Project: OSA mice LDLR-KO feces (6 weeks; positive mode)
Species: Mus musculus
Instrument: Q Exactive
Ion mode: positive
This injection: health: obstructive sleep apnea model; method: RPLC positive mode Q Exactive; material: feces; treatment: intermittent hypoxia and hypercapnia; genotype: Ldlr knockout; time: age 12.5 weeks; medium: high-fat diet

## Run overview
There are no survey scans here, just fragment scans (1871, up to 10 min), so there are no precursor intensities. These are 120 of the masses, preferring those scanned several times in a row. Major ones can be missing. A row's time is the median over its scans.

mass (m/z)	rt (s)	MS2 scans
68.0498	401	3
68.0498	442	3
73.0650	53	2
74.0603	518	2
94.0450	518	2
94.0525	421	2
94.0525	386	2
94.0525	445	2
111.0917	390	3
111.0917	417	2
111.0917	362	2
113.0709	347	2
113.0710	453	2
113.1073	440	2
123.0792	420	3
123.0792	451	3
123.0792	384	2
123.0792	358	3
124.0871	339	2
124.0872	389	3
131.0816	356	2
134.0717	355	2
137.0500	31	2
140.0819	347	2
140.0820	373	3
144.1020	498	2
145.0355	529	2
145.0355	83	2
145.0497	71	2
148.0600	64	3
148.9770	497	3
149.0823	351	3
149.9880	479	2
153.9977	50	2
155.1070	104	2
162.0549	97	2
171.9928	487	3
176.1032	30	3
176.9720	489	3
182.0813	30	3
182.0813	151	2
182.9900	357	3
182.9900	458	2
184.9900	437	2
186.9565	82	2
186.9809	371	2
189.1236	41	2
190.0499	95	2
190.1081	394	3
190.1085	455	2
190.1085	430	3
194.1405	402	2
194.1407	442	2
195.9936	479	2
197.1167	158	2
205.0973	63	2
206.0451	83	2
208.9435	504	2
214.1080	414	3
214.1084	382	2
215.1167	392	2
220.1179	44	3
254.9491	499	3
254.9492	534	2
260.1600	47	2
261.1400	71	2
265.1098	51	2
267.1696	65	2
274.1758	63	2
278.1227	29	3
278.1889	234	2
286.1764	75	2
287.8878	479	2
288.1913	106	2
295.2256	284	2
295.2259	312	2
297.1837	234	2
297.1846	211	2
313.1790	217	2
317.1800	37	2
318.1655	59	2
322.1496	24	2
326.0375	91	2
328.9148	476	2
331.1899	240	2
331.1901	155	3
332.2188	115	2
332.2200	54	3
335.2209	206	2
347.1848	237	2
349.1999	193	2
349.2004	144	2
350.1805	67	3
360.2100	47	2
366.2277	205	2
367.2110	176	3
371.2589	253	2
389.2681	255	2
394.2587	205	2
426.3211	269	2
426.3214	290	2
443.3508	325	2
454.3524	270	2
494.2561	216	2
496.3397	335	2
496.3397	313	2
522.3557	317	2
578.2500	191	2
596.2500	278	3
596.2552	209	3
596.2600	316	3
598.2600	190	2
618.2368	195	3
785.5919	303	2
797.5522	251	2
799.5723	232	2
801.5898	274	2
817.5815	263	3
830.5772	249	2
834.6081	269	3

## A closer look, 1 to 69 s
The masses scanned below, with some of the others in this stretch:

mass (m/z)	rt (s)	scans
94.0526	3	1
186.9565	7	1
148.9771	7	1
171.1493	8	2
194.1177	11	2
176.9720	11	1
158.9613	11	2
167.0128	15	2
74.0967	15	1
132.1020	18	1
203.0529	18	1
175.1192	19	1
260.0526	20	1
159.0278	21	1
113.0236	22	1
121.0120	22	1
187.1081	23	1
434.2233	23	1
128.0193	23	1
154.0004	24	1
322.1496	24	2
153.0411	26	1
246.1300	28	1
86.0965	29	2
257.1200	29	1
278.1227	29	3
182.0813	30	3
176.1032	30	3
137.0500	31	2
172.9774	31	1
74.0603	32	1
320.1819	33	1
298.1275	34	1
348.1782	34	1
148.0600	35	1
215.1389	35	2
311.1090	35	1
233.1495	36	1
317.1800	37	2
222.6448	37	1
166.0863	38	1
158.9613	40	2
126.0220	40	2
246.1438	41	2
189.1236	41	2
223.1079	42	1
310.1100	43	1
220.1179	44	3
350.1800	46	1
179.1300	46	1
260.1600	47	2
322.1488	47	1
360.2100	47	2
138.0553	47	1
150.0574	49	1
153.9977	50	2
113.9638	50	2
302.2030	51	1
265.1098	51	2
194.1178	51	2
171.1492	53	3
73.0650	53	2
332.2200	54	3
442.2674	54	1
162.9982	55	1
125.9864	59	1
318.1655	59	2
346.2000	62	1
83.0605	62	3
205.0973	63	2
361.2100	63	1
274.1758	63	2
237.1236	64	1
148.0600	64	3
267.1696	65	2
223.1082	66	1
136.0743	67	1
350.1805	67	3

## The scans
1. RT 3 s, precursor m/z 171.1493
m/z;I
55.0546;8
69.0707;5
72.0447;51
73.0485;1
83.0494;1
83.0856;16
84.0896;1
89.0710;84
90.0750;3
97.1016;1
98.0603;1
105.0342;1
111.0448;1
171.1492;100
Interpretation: Likely formula C9H18N2O ([M+H]+, ion C9H19N2O+).
Peaks:
- 171.1492: precursor
- 89.0710: C3H9N2O+ (C6H10 lost)
- 83.0856: C6H11+ (C3H8N2O lost)
- 72.0447: C3H6NO+ (C6H13N lost)
- 69.0707: C5H9+
- 55.0546: C4H7+
Possible structures for C9H18N2O [M+H]+ (probability):
- 3-Cyclohexyl-1,1-dimethylurea, CN(C)C(=O)NC1CCCCC1 0.14
- other 0.86

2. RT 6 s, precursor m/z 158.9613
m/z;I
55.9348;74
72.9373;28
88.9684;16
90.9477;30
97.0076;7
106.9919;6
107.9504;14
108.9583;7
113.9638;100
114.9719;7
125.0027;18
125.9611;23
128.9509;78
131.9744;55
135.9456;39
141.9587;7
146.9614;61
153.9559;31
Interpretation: Likely salt cluster ion.

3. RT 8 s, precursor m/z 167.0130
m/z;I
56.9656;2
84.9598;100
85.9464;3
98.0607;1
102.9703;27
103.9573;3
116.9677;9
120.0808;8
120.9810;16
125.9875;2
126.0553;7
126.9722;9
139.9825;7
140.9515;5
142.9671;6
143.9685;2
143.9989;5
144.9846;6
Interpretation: Likely inorganic or metal-containing ion.

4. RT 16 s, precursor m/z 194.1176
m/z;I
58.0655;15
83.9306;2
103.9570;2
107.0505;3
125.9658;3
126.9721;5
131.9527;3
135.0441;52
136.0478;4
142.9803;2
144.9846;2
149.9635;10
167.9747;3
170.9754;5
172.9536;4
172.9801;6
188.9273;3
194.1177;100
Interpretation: Ion formula probably C11H16NO2+.
Peaks:
- 194.1177: precursor
- 135.0441: C8H7O2+ (C3H9N lost)
- 58.0655: C3H8N+
Possible structures for C11H16NO2 [M]+ (probability):
- (3-carboxyphenyl)methyl-trimethylazanium, C[N+](C)(C)Cc1cccc(C(=O)O)c1 0.28
- (4-carboxyphenyl)methyl-trimethylazanium, C[N+](C)(C)Cc1ccc(C(=O)O)cc1 0.05
- other 0.67

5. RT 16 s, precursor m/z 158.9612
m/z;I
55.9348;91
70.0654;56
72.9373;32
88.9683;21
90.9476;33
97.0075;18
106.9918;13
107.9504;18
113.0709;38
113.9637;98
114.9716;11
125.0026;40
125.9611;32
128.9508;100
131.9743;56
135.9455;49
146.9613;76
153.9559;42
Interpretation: Likely inorganic or metal-containing ion.

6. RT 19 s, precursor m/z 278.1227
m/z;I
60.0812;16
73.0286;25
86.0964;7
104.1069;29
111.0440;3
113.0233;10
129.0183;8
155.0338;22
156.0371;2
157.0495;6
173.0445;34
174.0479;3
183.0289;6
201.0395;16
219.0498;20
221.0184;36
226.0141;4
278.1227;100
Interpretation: Ion formula probably C11H20NO7+.
Peaks:
- 278.1227: precursor
- 219.0498: C8H11O7+ (C3H9N lost)
- 201.0395: C8H9O6+
- 183.0289: C8H7O5+
- 173.0445: C7H9O5+
- 157.0495: C7H9O4+
- 129.0183: C5H5O4+
- 113.0233: C5H5O3+
- 111.0440: C6H7O2+
- 104.1069: C5H14NO+
- 86.0964: C5H12N+
- 73.0286: C3H5O2+
- 60.0812: C3H10N+

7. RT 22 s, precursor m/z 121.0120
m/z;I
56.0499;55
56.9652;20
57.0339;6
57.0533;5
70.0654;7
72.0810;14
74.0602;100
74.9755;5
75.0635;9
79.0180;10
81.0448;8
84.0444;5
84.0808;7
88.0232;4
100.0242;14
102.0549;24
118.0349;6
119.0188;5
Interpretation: No confident match or formula.

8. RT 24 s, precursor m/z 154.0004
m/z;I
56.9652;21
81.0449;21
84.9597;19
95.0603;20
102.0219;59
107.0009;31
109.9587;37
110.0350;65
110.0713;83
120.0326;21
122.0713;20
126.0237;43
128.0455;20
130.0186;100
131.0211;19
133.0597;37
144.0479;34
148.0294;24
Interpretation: Unknown.

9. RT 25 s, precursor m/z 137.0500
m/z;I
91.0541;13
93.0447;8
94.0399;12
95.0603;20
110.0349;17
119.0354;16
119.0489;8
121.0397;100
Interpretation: Unassigned.

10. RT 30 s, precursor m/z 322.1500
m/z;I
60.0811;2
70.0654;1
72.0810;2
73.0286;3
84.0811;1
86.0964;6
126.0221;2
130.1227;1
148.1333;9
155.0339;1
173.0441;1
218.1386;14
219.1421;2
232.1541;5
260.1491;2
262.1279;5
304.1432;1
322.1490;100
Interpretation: Ion formula probably C13H24NO8+.
Peaks:
- 322.1490: precursor
- 262.1279: C11H20NO6+ (C2H4O2 lost)
- 260.1491: C12H22NO5+ (CH2O3 lost)
- 232.1541: C11H22NO4+ (C2H2O4 lost)
- 218.1386: C10H20NO4+
- 173.0441: C7H9O5+
- 155.0339: C7H7O4+
- 148.1333: C7H18NO2+
- 130.1227: C7H16NO+
- 86.0964: C5H12N+
- 84.0811: C5H10N+
- 73.0286: C3H5O2+
- 72.0810: C4H10N+
- 70.0654: C4H8N+
- 60.0811: C3H10N+

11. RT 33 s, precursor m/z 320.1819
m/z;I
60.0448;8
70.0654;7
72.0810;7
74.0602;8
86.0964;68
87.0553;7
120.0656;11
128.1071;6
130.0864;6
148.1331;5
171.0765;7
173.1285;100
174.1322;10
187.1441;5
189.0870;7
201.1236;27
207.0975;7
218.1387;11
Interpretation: Likely formula C13H25N3O6 ([M+H]+, ion C13H26N3O6+). Likely class: Polypeptides.
Peaks:
- 218.1387: C10H20NO4+
- 207.0975: C7H15N2O5+
- 201.1236: C9H17N2O3+
- 189.0870: C7H13N2O4+
- 187.1441: C9H19N2O2+
- 173.1285: C8H17N2O2+
- 171.0765: C7H11N2O3+
- 148.1331: C7H18NO2+
- 130.0864: C6H12NO2+
- 128.1071: C7H14NO+
- 120.0656: C4H10NO3+
- 87.0553: C3H7N2O+
- 86.0964: C5H12N+
- 74.0602: C3H8NO+
- 72.0810: C4H10N+
- 70.0654: C4H8N+
- 60.0448: C2H6NO+

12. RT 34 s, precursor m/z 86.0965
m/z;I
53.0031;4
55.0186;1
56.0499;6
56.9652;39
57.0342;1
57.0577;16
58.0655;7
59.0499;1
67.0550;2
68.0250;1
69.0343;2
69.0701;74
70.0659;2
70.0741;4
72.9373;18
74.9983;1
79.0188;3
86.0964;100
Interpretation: Likely formula C5H11N ([M+H]+, ion C5H12N+).
Peaks:
- 86.0964: precursor
- 69.0701: C5H9+ (NH3 lost)
- 58.0655: C3H8N+ (C2H4 lost)
- 56.0499: C3H6N+ (C2H6 lost)
Possible structures for C5H11N [M+H]+ (probability):
- Piperidine, C1CCNCC1 0.08
- pentan-2-imine, CCCC(C)=N 0.07
- other 0.85

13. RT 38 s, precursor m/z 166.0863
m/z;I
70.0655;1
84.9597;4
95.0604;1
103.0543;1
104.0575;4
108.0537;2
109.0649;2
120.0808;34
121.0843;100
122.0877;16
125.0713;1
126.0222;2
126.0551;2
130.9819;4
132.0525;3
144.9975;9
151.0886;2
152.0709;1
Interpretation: The ion is C9H12NO2+. Some main peaks are unassigned, so the spectrum may be mixed.

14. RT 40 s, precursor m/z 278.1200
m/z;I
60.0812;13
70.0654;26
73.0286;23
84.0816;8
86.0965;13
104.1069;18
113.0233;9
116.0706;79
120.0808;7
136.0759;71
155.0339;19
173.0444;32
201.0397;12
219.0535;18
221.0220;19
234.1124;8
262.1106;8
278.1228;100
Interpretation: Small ions: 120.0808 C8H10N+, 116.0706 C5H10NO2+, 104.1069 C5H14NO+, 86.0965 C5H12N+, 84.0816 C5H10N+, 73.0286 C3H5O2+, 70.0654 C4H8N+, 60.0812 C3H10N+. Commonly read as 104.1069 (choline), 86.0965 (leucine or isoleucine immonium), 70.0654 (proline immonium), though other structures fit.

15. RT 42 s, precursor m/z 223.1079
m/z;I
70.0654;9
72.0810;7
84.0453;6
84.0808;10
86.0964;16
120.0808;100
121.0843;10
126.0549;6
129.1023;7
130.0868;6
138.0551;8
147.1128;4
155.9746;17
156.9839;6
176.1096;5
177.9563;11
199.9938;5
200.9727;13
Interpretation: Likely formula C11H14N2O3 ([M+H]+, ion C11H15N2O3+).
Peaks:
- 138.0551: C7H8NO2+ (C4H7NO lost)
- 130.0868: C6H12NO2+ (C5H3NO lost)
- 126.0549: C6H8NO2+ (C5H7NO lost)
- 120.0808: C8H10N+
- 86.0964: C5H12N+
- 84.0808: C5H10N+
- 84.0453: C4H6NO+
- 72.0810: C4H10N+
- 70.0654: C4H8N+

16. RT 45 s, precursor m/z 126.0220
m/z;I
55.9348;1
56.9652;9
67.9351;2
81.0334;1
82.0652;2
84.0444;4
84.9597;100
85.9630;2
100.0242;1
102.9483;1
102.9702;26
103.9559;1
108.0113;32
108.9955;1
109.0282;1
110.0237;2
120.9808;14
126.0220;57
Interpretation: The ion is C2H8NO3S+. Some main peaks are unassigned, so the spectrum may be mixed.

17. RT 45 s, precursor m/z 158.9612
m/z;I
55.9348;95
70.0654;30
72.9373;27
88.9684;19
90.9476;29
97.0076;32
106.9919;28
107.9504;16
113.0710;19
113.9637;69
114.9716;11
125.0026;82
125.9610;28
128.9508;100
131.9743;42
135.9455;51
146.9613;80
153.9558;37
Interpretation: Likely inorganic or metal-containing ion.

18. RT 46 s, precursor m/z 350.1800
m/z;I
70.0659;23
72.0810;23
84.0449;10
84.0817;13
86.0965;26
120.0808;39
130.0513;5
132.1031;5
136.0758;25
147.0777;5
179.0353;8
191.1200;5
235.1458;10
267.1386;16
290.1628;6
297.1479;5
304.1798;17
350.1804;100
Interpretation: Small ions: 120.0808 C8H10N+, 86.0965 C5H12N+, 84.0817 C5H10N+, 84.0449 C4H6NO+, 72.0810 C4H10N+, 70.0659 C4H8N+. Commonly read as 120.0808 (phenylalanine immonium), 86.0965 (leucine or isoleucine immonium), 84.0817 (lysine or pipecolate immonium), though other structures fit.

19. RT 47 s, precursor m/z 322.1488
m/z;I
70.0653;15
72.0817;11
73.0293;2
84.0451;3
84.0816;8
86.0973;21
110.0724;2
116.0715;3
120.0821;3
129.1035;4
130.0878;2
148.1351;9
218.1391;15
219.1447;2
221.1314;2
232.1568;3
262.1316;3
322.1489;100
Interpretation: Likely formula C13H24NO8 ([M]+, ion C13H24NO8+).
Peaks:
- 322.1489: precursor
- 218.1391: C10H20NO4+
- 116.0715: C5H10NO2+
- 86.0973: C5H12N+
- 84.0816: C5H10N+
- 84.0451: C4H6NO+
- 73.0293: C3H5O2+
- 72.0817: C4H10N+
- 70.0653: C4H8N+
Possible structures for C13H24NO8 [M]+ (probability):
- C[N+](C)(C)CCOCCOC(=O)CC(O)(CC(=O)O)C(=O)O (in silico) 0.15
- other 0.85

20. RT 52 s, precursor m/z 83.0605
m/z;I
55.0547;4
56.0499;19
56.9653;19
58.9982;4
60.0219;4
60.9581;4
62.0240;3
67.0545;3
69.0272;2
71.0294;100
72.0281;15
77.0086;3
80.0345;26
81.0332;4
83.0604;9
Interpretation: Ion formula probably C4H7N2+. This scan alone may not settle the call. Some main peaks are unassigned, so the spectrum may be mixed.

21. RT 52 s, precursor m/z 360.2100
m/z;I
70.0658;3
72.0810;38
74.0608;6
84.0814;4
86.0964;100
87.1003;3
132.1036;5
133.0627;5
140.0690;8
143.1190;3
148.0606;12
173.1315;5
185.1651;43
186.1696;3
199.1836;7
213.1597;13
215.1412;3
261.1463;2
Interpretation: [M+H]+ of C16H29N3O6; a weak lead is Leu-Val-Glu, CC(C)CC(N)C(=O)NC(C(=O)NC(CCC(=O)O)C(=O)O)C(C)C or something close to it.
Peaks:
- 213.1597: C11H21N2O2+
- 185.1651: C10H21N2O+
- 173.1315: C13H17+
- 148.0606: C5H10NO4+
- 86.0964: C5H12N+
- 84.0814: C5H10N+
- 74.0608: C3H8NO+
- 72.0810: C4H10N+
Possible structures for C16H29N3O6 [M+H]+ (probability):
- Leu-Val-Glu, CC(C)CC(N)C(=O)NC(C(=O)NC(CCC(=O)O)C(=O)O)C(C)C 0.08
- Val-Leu-Glu, CC(C)CC(NC(=O)C(N)C(C)C)C(=O)NC(CCC(=O)O)C(=O)O 0.06
- other 0.86

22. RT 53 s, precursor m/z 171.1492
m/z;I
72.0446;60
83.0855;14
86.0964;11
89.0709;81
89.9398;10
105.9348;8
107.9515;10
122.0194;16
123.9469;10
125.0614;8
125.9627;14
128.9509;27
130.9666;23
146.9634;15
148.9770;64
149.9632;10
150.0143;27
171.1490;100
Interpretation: Likely formula C9H18N2O ([M+H]+, ion C9H19N2O+).

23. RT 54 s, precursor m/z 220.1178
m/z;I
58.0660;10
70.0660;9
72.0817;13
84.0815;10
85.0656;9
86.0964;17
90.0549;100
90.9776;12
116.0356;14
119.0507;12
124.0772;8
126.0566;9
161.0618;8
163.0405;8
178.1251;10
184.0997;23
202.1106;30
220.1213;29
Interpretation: Tentatively pantothenic acid, CC(C)(CO)C(O)C(=O)NCCC(=O)O (C9H17NO5, [M+H]+).
Peaks:
- 90.0549: C3H8NO2+
- 86.0964: C5H12N+
- 85.0656: C5H9O+
- 84.0815: C5H10N+
- 72.0817: C4H10N+
- 70.0660: C4H8N+
- 58.0660: C3H8N+
Possible structures for C9H17NO5 [M+H]+ (probability):
- pantothenic acid, CC(C)(CO)C(O)C(=O)NCCC(=O)O 0.58
- other 0.42

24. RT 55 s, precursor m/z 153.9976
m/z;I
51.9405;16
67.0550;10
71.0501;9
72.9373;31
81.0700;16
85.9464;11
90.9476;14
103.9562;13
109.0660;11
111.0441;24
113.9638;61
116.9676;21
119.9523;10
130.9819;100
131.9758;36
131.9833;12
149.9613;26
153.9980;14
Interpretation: Likely inorganic or metal-containing ion.

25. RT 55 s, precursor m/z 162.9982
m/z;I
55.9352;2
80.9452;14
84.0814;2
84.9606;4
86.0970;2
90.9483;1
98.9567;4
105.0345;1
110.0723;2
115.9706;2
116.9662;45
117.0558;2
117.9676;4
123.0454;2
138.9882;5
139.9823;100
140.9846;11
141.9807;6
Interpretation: Likely inorganic or metal-containing ion.

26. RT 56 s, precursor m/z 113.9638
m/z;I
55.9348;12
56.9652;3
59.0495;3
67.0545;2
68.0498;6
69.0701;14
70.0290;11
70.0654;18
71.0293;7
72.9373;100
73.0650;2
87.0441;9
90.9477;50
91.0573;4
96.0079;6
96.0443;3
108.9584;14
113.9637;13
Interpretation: Reads as iron adduct ion (FeC2H4NO+).

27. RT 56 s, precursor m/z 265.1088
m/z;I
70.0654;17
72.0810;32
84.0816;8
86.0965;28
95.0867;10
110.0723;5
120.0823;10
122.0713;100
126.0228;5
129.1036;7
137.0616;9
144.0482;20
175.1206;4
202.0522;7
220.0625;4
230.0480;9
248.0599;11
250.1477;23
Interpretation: Small ions: 86.0965 C5H12N+, 84.0816 C5H10N+, 72.0810 C4H10N+, 70.0654 C4H8N+. Commonly read as 86.0965 (leucine or isoleucine immonium), 70.0654 (proline immonium), though other structures fit. Candidate ion formulas, none certain: C15H13N4O+ 0.19.

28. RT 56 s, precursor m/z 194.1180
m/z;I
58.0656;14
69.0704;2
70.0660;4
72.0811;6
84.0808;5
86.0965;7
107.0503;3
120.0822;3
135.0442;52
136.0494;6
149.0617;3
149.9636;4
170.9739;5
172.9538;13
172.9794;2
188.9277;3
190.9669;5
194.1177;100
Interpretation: Likely formula C11H15NO2 ([M+H]+, ion C11H16NO2+).
Peaks:
- 194.1177: precursor
- 135.0442: C8H7O2+ (C3H9N lost)
- 86.0965: C5H12N+
- 84.0808: C5H10N+
- 72.0811: C4H10N+
- 70.0660: C4H8N+
- 69.0704: C5H9+
- 58.0656: C3H8N+

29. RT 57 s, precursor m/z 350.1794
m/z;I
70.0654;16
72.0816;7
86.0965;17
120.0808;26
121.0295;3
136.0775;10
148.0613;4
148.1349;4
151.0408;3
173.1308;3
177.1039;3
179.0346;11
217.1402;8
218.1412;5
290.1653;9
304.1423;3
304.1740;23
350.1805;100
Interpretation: Ion formula probably C15H28NO8+. This scan alone may not settle the call.
Peaks:
- 350.1805: precursor
- 304.1740: C14H26NO6+ (CH2O2 lost)
- 179.0346: C9H7O4+
- 148.0613: C5H10NO4+
- 121.0295: C7H5O2+
- 120.0808: C8H10N+
- 86.0965: C5H12N+
- 72.0816: C4H10N+
- 70.0654: C4H8N+

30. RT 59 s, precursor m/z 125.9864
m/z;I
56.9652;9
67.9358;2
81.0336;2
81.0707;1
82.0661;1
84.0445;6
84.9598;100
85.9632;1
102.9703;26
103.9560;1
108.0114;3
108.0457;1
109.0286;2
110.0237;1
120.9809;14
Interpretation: Reads as calcium adduct ion (CaC3H4NO2+).

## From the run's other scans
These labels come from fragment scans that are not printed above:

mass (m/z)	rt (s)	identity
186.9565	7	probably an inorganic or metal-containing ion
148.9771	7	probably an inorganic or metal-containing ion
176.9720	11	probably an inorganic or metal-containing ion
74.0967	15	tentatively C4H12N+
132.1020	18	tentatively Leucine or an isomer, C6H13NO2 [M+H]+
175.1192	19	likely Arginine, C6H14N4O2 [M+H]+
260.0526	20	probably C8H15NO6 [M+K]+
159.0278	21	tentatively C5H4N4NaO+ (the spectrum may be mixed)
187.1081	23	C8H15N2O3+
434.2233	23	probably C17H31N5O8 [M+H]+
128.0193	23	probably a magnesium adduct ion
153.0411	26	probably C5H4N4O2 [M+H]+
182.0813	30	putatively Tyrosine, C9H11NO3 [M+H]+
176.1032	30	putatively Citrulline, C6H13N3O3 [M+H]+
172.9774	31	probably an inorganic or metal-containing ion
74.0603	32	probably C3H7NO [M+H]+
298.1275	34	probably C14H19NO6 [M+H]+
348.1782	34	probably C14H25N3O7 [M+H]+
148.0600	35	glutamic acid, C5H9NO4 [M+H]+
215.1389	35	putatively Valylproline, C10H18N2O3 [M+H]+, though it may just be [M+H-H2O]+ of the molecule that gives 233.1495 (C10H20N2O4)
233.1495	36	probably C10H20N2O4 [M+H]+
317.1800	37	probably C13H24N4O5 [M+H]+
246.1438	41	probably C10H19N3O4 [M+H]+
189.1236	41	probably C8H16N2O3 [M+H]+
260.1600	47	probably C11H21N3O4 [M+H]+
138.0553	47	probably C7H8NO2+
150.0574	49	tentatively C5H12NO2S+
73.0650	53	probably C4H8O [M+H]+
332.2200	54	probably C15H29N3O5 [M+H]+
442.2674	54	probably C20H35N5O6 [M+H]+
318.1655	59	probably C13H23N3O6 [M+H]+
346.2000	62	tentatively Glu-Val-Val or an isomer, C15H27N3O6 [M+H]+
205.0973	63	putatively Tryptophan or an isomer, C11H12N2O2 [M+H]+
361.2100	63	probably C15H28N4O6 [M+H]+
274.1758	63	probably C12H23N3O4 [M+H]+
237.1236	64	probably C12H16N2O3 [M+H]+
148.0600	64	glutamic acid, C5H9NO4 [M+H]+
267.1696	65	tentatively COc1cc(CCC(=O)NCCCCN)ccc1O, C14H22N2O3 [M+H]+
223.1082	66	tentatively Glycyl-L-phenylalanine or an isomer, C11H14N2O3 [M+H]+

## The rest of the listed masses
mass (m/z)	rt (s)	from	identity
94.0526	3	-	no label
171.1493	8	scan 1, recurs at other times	probably C9H18N2O [M+H]+ (perhaps background, or a peak's tail)
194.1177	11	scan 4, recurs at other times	tentatively C11H16NO2+ (perhaps background, or a peak's tail)
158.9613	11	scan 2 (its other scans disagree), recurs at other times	probably a salt cluster ion (perhaps background, or a peak's tail)
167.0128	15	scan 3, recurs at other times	probably an inorganic or metal-containing ion (perhaps background, or a peak's tail)
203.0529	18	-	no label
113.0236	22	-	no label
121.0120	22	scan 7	no label
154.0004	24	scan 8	no label
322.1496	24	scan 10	tentatively C13H24NO8+
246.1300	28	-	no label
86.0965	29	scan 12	probably C5H11N [M+H]+
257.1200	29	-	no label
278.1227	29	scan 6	tentatively C11H20NO7+
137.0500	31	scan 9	no label
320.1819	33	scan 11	probably C13H25N3O6 [M+H]+
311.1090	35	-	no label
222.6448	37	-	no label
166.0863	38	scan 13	probably C9H12NO2+ (the spectrum may be mixed)
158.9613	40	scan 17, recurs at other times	probably an inorganic or metal-containing ion (perhaps background, or a peak's tail)
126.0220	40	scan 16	probably C2H8NO3S+ (the spectrum may be mixed)
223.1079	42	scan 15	probably C11H14N2O3 [M+H]+
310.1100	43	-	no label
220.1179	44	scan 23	tentatively pantothenic acid, C9H17NO5 [M+H]+
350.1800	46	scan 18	no label
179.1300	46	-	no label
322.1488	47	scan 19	probably C13H24NO8 [M]+
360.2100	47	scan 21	tentatively Leu-Val-Glu or an isomer, C16H29N3O6 [M+H]+
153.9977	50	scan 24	probably an inorganic or metal-containing ion
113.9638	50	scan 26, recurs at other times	probably an iron adduct ion (perhaps background, or a peak's tail)
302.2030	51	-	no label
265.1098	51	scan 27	no label
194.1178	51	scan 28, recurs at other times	probably C11H15NO2 [M+H]+ (perhaps background, or a peak's tail)
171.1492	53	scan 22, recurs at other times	probably C9H18N2O [M+H]+ (perhaps background, or a peak's tail)
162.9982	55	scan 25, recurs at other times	probably an inorganic or metal-containing ion (perhaps background, or a peak's tail)
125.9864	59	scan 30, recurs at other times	probably a calcium adduct ion (perhaps background, or a peak's tail)
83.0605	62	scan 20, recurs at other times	tentatively C4H7N2+ (the spectrum may be mixed) (perhaps background, or a peak's tail)
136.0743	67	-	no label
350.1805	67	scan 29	tentatively C15H28NO8+